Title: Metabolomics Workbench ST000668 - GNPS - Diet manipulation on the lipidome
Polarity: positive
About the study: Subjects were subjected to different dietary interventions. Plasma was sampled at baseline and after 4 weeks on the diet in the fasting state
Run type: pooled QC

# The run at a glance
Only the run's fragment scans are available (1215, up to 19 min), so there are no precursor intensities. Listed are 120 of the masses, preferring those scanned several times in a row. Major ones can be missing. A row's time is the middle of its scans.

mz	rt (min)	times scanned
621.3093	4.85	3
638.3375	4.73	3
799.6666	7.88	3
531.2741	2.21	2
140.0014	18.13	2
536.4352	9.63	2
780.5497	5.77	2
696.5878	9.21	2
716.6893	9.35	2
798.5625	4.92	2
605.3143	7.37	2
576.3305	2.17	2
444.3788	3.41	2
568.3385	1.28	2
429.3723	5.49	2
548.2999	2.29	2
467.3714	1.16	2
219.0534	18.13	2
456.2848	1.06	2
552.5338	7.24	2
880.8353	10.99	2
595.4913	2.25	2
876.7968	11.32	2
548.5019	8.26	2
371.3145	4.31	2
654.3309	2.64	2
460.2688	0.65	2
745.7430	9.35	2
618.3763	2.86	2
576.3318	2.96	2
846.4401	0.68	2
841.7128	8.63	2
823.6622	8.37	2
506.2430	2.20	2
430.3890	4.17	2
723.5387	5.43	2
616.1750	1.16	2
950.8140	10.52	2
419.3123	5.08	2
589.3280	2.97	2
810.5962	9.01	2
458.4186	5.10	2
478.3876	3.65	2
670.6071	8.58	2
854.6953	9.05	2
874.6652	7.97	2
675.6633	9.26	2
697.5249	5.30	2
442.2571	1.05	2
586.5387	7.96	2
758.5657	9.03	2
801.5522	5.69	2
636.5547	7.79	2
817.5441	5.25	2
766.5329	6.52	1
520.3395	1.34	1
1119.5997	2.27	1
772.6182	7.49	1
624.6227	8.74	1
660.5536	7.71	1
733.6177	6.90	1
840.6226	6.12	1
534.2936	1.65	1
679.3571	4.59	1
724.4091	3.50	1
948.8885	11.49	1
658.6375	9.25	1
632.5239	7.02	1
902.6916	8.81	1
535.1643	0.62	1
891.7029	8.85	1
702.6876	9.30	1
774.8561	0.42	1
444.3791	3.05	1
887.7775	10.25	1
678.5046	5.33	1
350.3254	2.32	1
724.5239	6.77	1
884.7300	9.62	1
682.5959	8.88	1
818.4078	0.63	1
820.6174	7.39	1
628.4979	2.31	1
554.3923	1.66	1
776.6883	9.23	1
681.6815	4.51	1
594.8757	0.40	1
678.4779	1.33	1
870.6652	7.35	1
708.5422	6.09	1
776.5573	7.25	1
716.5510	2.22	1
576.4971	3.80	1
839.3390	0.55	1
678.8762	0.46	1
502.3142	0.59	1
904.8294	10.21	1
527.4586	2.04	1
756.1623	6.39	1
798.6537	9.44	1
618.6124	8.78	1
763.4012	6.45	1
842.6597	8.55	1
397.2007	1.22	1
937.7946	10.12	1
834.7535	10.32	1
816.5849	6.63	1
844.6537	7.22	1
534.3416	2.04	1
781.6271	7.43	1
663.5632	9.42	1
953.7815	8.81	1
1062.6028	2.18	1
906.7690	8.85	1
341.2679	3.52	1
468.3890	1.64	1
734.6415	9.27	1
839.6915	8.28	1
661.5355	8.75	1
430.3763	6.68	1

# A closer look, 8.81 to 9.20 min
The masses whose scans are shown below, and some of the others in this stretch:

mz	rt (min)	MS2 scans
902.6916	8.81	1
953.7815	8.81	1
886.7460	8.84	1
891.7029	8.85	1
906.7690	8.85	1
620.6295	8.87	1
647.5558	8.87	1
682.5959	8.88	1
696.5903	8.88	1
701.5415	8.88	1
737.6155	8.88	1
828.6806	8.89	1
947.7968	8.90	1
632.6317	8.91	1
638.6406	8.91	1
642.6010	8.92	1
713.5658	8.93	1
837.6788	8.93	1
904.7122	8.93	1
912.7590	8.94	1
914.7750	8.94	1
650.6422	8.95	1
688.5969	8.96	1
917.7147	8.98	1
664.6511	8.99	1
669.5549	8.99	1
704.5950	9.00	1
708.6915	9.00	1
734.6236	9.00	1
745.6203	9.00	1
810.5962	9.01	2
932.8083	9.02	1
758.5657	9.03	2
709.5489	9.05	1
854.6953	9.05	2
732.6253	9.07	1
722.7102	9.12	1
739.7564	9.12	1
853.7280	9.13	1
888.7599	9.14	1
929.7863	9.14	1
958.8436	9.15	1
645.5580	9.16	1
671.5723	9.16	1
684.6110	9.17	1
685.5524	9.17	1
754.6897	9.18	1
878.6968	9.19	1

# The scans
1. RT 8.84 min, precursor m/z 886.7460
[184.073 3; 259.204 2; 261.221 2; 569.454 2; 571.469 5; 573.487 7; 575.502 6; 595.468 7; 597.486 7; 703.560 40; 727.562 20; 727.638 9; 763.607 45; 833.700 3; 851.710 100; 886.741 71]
Ion formula probably C55H100NO7+.

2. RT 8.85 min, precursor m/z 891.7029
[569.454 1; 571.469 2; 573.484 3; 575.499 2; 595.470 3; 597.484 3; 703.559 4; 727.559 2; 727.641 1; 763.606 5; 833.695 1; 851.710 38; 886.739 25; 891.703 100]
Ion formula probably C55H96NaO7+.
Peak formulas, by exact mass:
- 703.559 C45H76NaO4+
- 891.703 C55H96NaO7+ precursor

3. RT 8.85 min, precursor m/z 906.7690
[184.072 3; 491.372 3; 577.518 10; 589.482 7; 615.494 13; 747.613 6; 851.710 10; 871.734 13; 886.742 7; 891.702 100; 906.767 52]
Composition C55H104NO8+; not identified further. A better scan would help confirm this. Some main peaks are unassigned, so the spectrum may be mixed.

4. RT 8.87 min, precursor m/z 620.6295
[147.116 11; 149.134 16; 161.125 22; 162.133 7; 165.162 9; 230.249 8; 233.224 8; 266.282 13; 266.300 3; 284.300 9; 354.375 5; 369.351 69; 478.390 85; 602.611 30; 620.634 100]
Ion formula probably C41H82NO2+. Another ion of the same compound would help confirm this. Some main peaks are unassigned, so the spectrum may be mixed.

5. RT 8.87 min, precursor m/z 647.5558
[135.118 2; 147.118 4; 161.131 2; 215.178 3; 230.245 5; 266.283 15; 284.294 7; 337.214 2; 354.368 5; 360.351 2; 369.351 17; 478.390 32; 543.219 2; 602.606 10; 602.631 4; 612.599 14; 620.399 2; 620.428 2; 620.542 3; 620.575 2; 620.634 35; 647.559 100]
Ion formula probably C39H76NaO5+. Another ion of the same compound would help confirm this.

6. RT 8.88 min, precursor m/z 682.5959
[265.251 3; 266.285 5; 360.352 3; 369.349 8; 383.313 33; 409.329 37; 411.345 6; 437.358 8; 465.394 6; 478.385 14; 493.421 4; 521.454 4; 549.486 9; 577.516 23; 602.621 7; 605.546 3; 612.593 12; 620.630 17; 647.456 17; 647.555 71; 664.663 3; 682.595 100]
[M+NH4]+ of TG 38:1, C41H76O6 (rule-based lipid annotation). Sum composition; the individual chains are not resolved.
Peak formulas, by exact mass:
- 265.251 C18H33O+
- 266.285 C18H36N+
- 369.349 C27H45+
- 383.313 C23H43O4+
- 409.329 C25H45O4+
- 411.345 C25H47O4+
- 465.394 C29H53O4+
- 493.421 C31H57O4+
- 521.454 C33H61O4+
- 549.486 C35H65O4+
- 577.516 C37H69O4+
- 612.593 C38H78NO4+ loss of C3H2O2
- 647.555 C41H75O5+ loss of H2O + NH3
- 682.595 C41H80NO6+ precursor

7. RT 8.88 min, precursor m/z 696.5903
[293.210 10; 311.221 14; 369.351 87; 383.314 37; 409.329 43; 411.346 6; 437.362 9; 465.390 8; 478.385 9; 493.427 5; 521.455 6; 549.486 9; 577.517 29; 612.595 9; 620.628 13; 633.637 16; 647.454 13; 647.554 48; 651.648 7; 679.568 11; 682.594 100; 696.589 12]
Likely formula C45H74O4 ([M+NH4]+, ion C45H78NO4+). Class: Steroids and steroid derivatives.
Peak formulas, by exact mass:
- 293.210 C18H29O3+
- 311.221 C18H31O4+
- 369.351 C27H45+
- 383.314 C23H43O4+
- 409.329 C25H45O4+
- 411.346 C25H47O4+
- 437.362 C27H49O4+
- 465.390 C29H53O4+
- 478.385 C29H52NO4+
- 493.427 C31H57O4+
- 521.455 C33H61O4+
- 549.486 C35H65O4+
- 577.517 C37H69O4+
- 679.568 C45H75O4+ loss of NH3
- 696.589 C45H78NO4+ precursor

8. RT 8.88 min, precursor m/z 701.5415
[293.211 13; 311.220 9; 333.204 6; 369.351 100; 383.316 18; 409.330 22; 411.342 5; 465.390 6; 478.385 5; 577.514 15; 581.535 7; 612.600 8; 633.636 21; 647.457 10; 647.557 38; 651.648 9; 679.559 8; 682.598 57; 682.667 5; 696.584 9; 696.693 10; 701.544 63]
Elutes with scan 7, and together they fit one molecule, C45H74O4, as [M+NH4]+ there and [M+Na]+ here. So this ion is probably C45H74NaO4+.
Peak formulas, by exact mass:
- 411.342 C23H48NaO4+
- 701.544 C45H74NaO4+ precursor

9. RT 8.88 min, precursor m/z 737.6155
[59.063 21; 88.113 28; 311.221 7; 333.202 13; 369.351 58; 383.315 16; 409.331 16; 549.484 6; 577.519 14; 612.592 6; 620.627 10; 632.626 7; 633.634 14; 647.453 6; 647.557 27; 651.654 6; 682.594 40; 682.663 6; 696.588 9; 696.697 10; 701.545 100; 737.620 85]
Composition C47H81N2O4+; not identified further. Another ion of the same compound would help confirm this.
Peak formulas, by exact mass:
- 88.113 C5H14N+
- 311.221 C18H31O4+
- 383.315 C23H43O4+
- 409.331 C25H45O4+
- 549.484 C35H65O4+
- 577.519 C37H69O4+
- 647.557 C43H71N2O2+ loss of C4H10O2
- 696.588 C45H78NO4+ loss of C2H3N
- 737.620 C47H81N2O4+ precursor

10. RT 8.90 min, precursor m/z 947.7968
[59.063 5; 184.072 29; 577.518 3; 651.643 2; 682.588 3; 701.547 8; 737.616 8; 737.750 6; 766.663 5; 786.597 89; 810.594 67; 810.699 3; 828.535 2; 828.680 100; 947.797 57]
Ion formula probably C57H107N2O8+. Another ion of the same compound would help confirm this.

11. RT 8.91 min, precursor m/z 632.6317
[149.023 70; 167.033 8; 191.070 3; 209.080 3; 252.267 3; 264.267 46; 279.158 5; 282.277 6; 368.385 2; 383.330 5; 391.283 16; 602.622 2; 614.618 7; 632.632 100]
Ion formula probably C42H82NO2+.

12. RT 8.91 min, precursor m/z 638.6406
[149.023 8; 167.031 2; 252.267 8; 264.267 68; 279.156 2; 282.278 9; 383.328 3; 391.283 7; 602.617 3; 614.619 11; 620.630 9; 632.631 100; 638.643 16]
Composition C41H84NO3+; not identified further. Some main peaks are unassigned, so the spectrum may be mixed.

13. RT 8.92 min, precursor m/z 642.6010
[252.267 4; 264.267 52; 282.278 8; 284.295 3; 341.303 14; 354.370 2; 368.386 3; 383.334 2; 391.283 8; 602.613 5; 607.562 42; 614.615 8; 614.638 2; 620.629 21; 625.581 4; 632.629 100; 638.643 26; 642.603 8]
Composition C39H80NO5+; not identified further. Some main peaks are unassigned, so the spectrum may be mixed.

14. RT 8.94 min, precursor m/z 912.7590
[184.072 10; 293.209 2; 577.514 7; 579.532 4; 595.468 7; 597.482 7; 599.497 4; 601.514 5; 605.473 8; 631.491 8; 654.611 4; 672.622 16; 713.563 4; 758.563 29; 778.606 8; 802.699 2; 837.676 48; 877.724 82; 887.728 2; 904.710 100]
Composition C57H102NO7+; not identified further. Class: Glycerolipids. A better scan would help confirm this.
Peak formulas, by exact mass:
- 577.514 C37H69O4+
- 579.532 C37H71O4+
- 595.468 C39H63O4+
- 597.482 C39H65O4+
- 599.497 C39H67O4+
- 601.514 C39H69O4+
- 605.473 C37H65O6+
- 631.491 C39H67O6+
- 877.724 C57H97O6+ loss of H2O + NH3

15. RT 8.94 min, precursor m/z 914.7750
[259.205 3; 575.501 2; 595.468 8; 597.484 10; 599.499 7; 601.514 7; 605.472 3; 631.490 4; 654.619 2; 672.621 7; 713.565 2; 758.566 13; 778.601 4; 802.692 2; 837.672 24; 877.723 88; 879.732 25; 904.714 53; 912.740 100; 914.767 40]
Ion formula probably C57H102NO7+. The selected precursor is its M+2 isotope peak.

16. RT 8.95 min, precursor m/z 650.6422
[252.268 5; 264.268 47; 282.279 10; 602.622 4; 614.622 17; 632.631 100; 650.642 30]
Fragments are those of a ceramide. Mass fits Cer 18:1;O2/24:0, C42H83NO3, as [M+H]+.
Peak formulas, by exact mass:
- 252.268 C17H34N+
- 264.268 C18H34N+
- 282.279 C18H36NO+
- 614.622 C42H80NO+ loss of 2 H2O
- 632.631 C42H82NO2+ loss of H2O
- 650.642 C42H84NO3+ precursor

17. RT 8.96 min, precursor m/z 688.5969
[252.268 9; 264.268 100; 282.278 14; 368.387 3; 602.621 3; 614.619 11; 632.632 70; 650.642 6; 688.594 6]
Appears at about the same time as scan 16, and together they fit one molecule, C42H83NO3, as [M+H]+ there and [M+K]+ here. Lipid Cer 42:1;O2 (C42H83NO3, [M+K]+); chains and positions are not fixed. Another ion of the same compound would help confirm this.
Peak formulas, by exact mass:
- 252.268 C17H34N+
- 264.268 C18H34N+
- 282.278 C18H36NO+
- 614.619 C42H80NO+
- 632.632 C42H82NO2+ loss of HKO
- 688.594 C42H83KNO3+ precursor

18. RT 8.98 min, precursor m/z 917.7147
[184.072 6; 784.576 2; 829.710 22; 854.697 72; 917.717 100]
Ion formula probably C57H98NaO7+.

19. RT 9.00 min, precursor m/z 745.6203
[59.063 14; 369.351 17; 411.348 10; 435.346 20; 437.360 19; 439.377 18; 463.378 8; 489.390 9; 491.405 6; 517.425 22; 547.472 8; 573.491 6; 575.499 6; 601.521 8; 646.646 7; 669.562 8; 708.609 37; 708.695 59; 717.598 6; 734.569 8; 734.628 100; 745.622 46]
Ion formula probably C49H81N2O3+. Another ion of the same compound would help confirm this. Some main peaks are unassigned, so the spectrum may be mixed.

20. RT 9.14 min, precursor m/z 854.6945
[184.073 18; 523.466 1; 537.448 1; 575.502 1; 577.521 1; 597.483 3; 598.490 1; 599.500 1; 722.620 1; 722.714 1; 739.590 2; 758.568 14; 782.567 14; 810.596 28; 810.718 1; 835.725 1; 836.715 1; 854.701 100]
[M+H]+ of PC O-42:3, C50H96NO7P (rule-based lipid annotation).
Peak formulas, by exact mass:
- 184.073 C5H15NO4P+
- 597.483 C32H70O7P+
- 854.701 C50H97NO7P+ precursor

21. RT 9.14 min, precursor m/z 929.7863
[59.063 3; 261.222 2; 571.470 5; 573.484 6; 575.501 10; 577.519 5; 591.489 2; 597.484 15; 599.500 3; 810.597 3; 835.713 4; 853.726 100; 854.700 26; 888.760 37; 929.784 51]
Composition C57H105N2O7+; not identified further. Another ion of the same compound would help confirm this.
Peak formulas, by exact mass:
- 853.726 C55H97O6+ loss of C2H8N2O
- 888.760 C55H102NO7+ loss of C2H3N
- 929.784 C57H105N2O7+ precursor

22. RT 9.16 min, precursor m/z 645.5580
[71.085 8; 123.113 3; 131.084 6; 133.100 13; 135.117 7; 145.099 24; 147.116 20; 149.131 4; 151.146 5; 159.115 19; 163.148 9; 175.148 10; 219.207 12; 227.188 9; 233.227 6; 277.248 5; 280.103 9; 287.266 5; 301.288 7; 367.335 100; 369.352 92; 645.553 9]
Tentatively the lipid CE 18:4 (C45H72O2, [M+H]+). A better scan would help confirm this.
Peak formulas, by exact mass:
- 71.085 C5H11+
- 131.084 C10H11+
- 133.100 C10H13+
- 135.117 C10H15+
- 147.116 C11H15+
- 163.148 C12H19+
- 175.148 C13H19+
- 233.227 C17H29+
- 301.288 C22H37+
- 367.335 C27H43+
- 369.352 C27H45+
- 645.553 C45H73O2+ precursor

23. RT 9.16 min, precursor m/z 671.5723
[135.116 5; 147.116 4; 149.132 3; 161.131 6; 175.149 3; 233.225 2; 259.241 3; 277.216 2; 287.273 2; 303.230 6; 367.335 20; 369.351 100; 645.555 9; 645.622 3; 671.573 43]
Probably CE 20:5, C47H74O2, as [M+H]+.
Peak formulas, by exact mass:
- 135.116 C10H15+
- 147.116 C11H15+
- 161.131 C12H17+
- 303.230 C20H31O2+
- 367.335 C27H43+
- 369.351 C27H45+
- 645.555 C45H73O2+ loss of C2H2
- 671.573 C47H75O2+ precursor

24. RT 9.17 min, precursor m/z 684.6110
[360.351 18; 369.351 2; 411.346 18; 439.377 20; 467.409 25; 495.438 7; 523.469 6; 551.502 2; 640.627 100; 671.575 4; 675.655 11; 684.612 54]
Composition C41H82NO6+; not identified further. Class: Glycerolipids.
Peak formulas, by exact mass:
- 411.346 C25H47O4+
- 439.377 C27H51O4+
- 467.409 C29H55O4+
- 495.438 C31H59O4+
- 523.469 C33H63O4+
- 640.627 C40H82NO4+ loss of CO2
- 684.612 C41H82NO6+ precursor

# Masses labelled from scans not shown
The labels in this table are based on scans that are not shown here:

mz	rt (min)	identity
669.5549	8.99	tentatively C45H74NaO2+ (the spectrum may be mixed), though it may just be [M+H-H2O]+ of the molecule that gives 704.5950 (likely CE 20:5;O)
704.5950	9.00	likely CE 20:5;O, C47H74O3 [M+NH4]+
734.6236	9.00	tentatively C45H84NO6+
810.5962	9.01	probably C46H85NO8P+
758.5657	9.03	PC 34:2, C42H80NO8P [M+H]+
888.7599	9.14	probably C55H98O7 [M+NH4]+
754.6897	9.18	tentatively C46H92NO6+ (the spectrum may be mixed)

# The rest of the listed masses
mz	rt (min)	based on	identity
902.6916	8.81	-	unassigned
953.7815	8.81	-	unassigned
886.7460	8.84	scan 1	tentatively C55H100NO7+
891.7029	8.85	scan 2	tentatively C55H96NaO7+
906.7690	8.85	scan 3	probably C55H104NO8+ (the spectrum may be mixed)
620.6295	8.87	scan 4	tentatively C41H82NO2+ (the spectrum may be mixed)
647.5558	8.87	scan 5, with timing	tentatively C39H76NaO5+, though it may just be [M+H-H2O]+ of the molecule that gives 682.5959 (TG 38:1)
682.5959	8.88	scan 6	TG 38:1, C41H76O6 [M+NH4]+
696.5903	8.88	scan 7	probably C45H74O4 [M+NH4]+
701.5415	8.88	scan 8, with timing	probably [M+Na]+ of the molecule that gives 696.5903 (C45H74O4)
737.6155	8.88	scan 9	probably C47H81N2O4+
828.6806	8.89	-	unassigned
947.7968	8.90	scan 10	tentatively C57H107N2O8+
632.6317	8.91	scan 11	tentatively C42H82NO2+
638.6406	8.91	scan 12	probably C41H84NO3+ (the spectrum may be mixed)
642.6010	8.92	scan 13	probably C39H80NO5+ (the spectrum may be mixed)
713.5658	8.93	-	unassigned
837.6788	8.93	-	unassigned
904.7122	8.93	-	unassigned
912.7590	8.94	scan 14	probably C57H102NO7+
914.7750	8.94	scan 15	perhaps an isotope peak of C57H102NO7+
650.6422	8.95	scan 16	Cer 18:1;O2/24:0, C42H83NO3 [M+H]+
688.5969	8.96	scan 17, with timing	probably [M+K]+ of the molecule that gives 650.6422 (Cer 18:1;O2/24:0)
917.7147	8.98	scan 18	tentatively C57H98NaO7+
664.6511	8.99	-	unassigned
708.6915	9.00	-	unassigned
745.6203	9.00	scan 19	tentatively C49H81N2O3+ (the spectrum may be mixed)
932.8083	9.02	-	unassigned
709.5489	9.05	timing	probably [M+Na]+ of the molecule that gives 704.5950 (likely CE 20:5;O)
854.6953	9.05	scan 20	PC O-42:3, C50H96NO7P [M+H]+
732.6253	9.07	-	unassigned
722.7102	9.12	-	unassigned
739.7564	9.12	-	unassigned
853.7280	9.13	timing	probably [M+H-H2O]+ of the molecule that gives 888.7599 (C55H98O7)
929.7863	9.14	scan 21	probably C57H105N2O7+
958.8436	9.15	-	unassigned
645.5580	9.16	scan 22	tentatively CE 18:4, C45H72O2 [M+H]+
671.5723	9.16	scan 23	likely CE 20:5, C47H74O2 [M+H]+
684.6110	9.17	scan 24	C41H82NO6+
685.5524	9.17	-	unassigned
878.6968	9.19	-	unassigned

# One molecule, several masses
- At 8.88 min, 2 masses probably come from one molecule, C45H74O4: 696.5903 [M+NH4]+ and 701.5415 [M+Na]+.
- At 8.95 min, 2 masses probably come from one molecule, Cer 18:1;O2/24:0 (C42H83NO3): 650.6422 [M+H]+ and 688.5969 [M+K]+.
- At 9.00 min, 2 masses probably come from one molecule, likely CE 20:5;O (C47H74O3): 704.5950 [M+NH4]+ and 709.5489 [M+Na]+.
- At 9.14 min, 2 masses probably come from one molecule, C55H98O7: 888.7599 [M+NH4]+ and 853.7280 [M+H-H2O]+.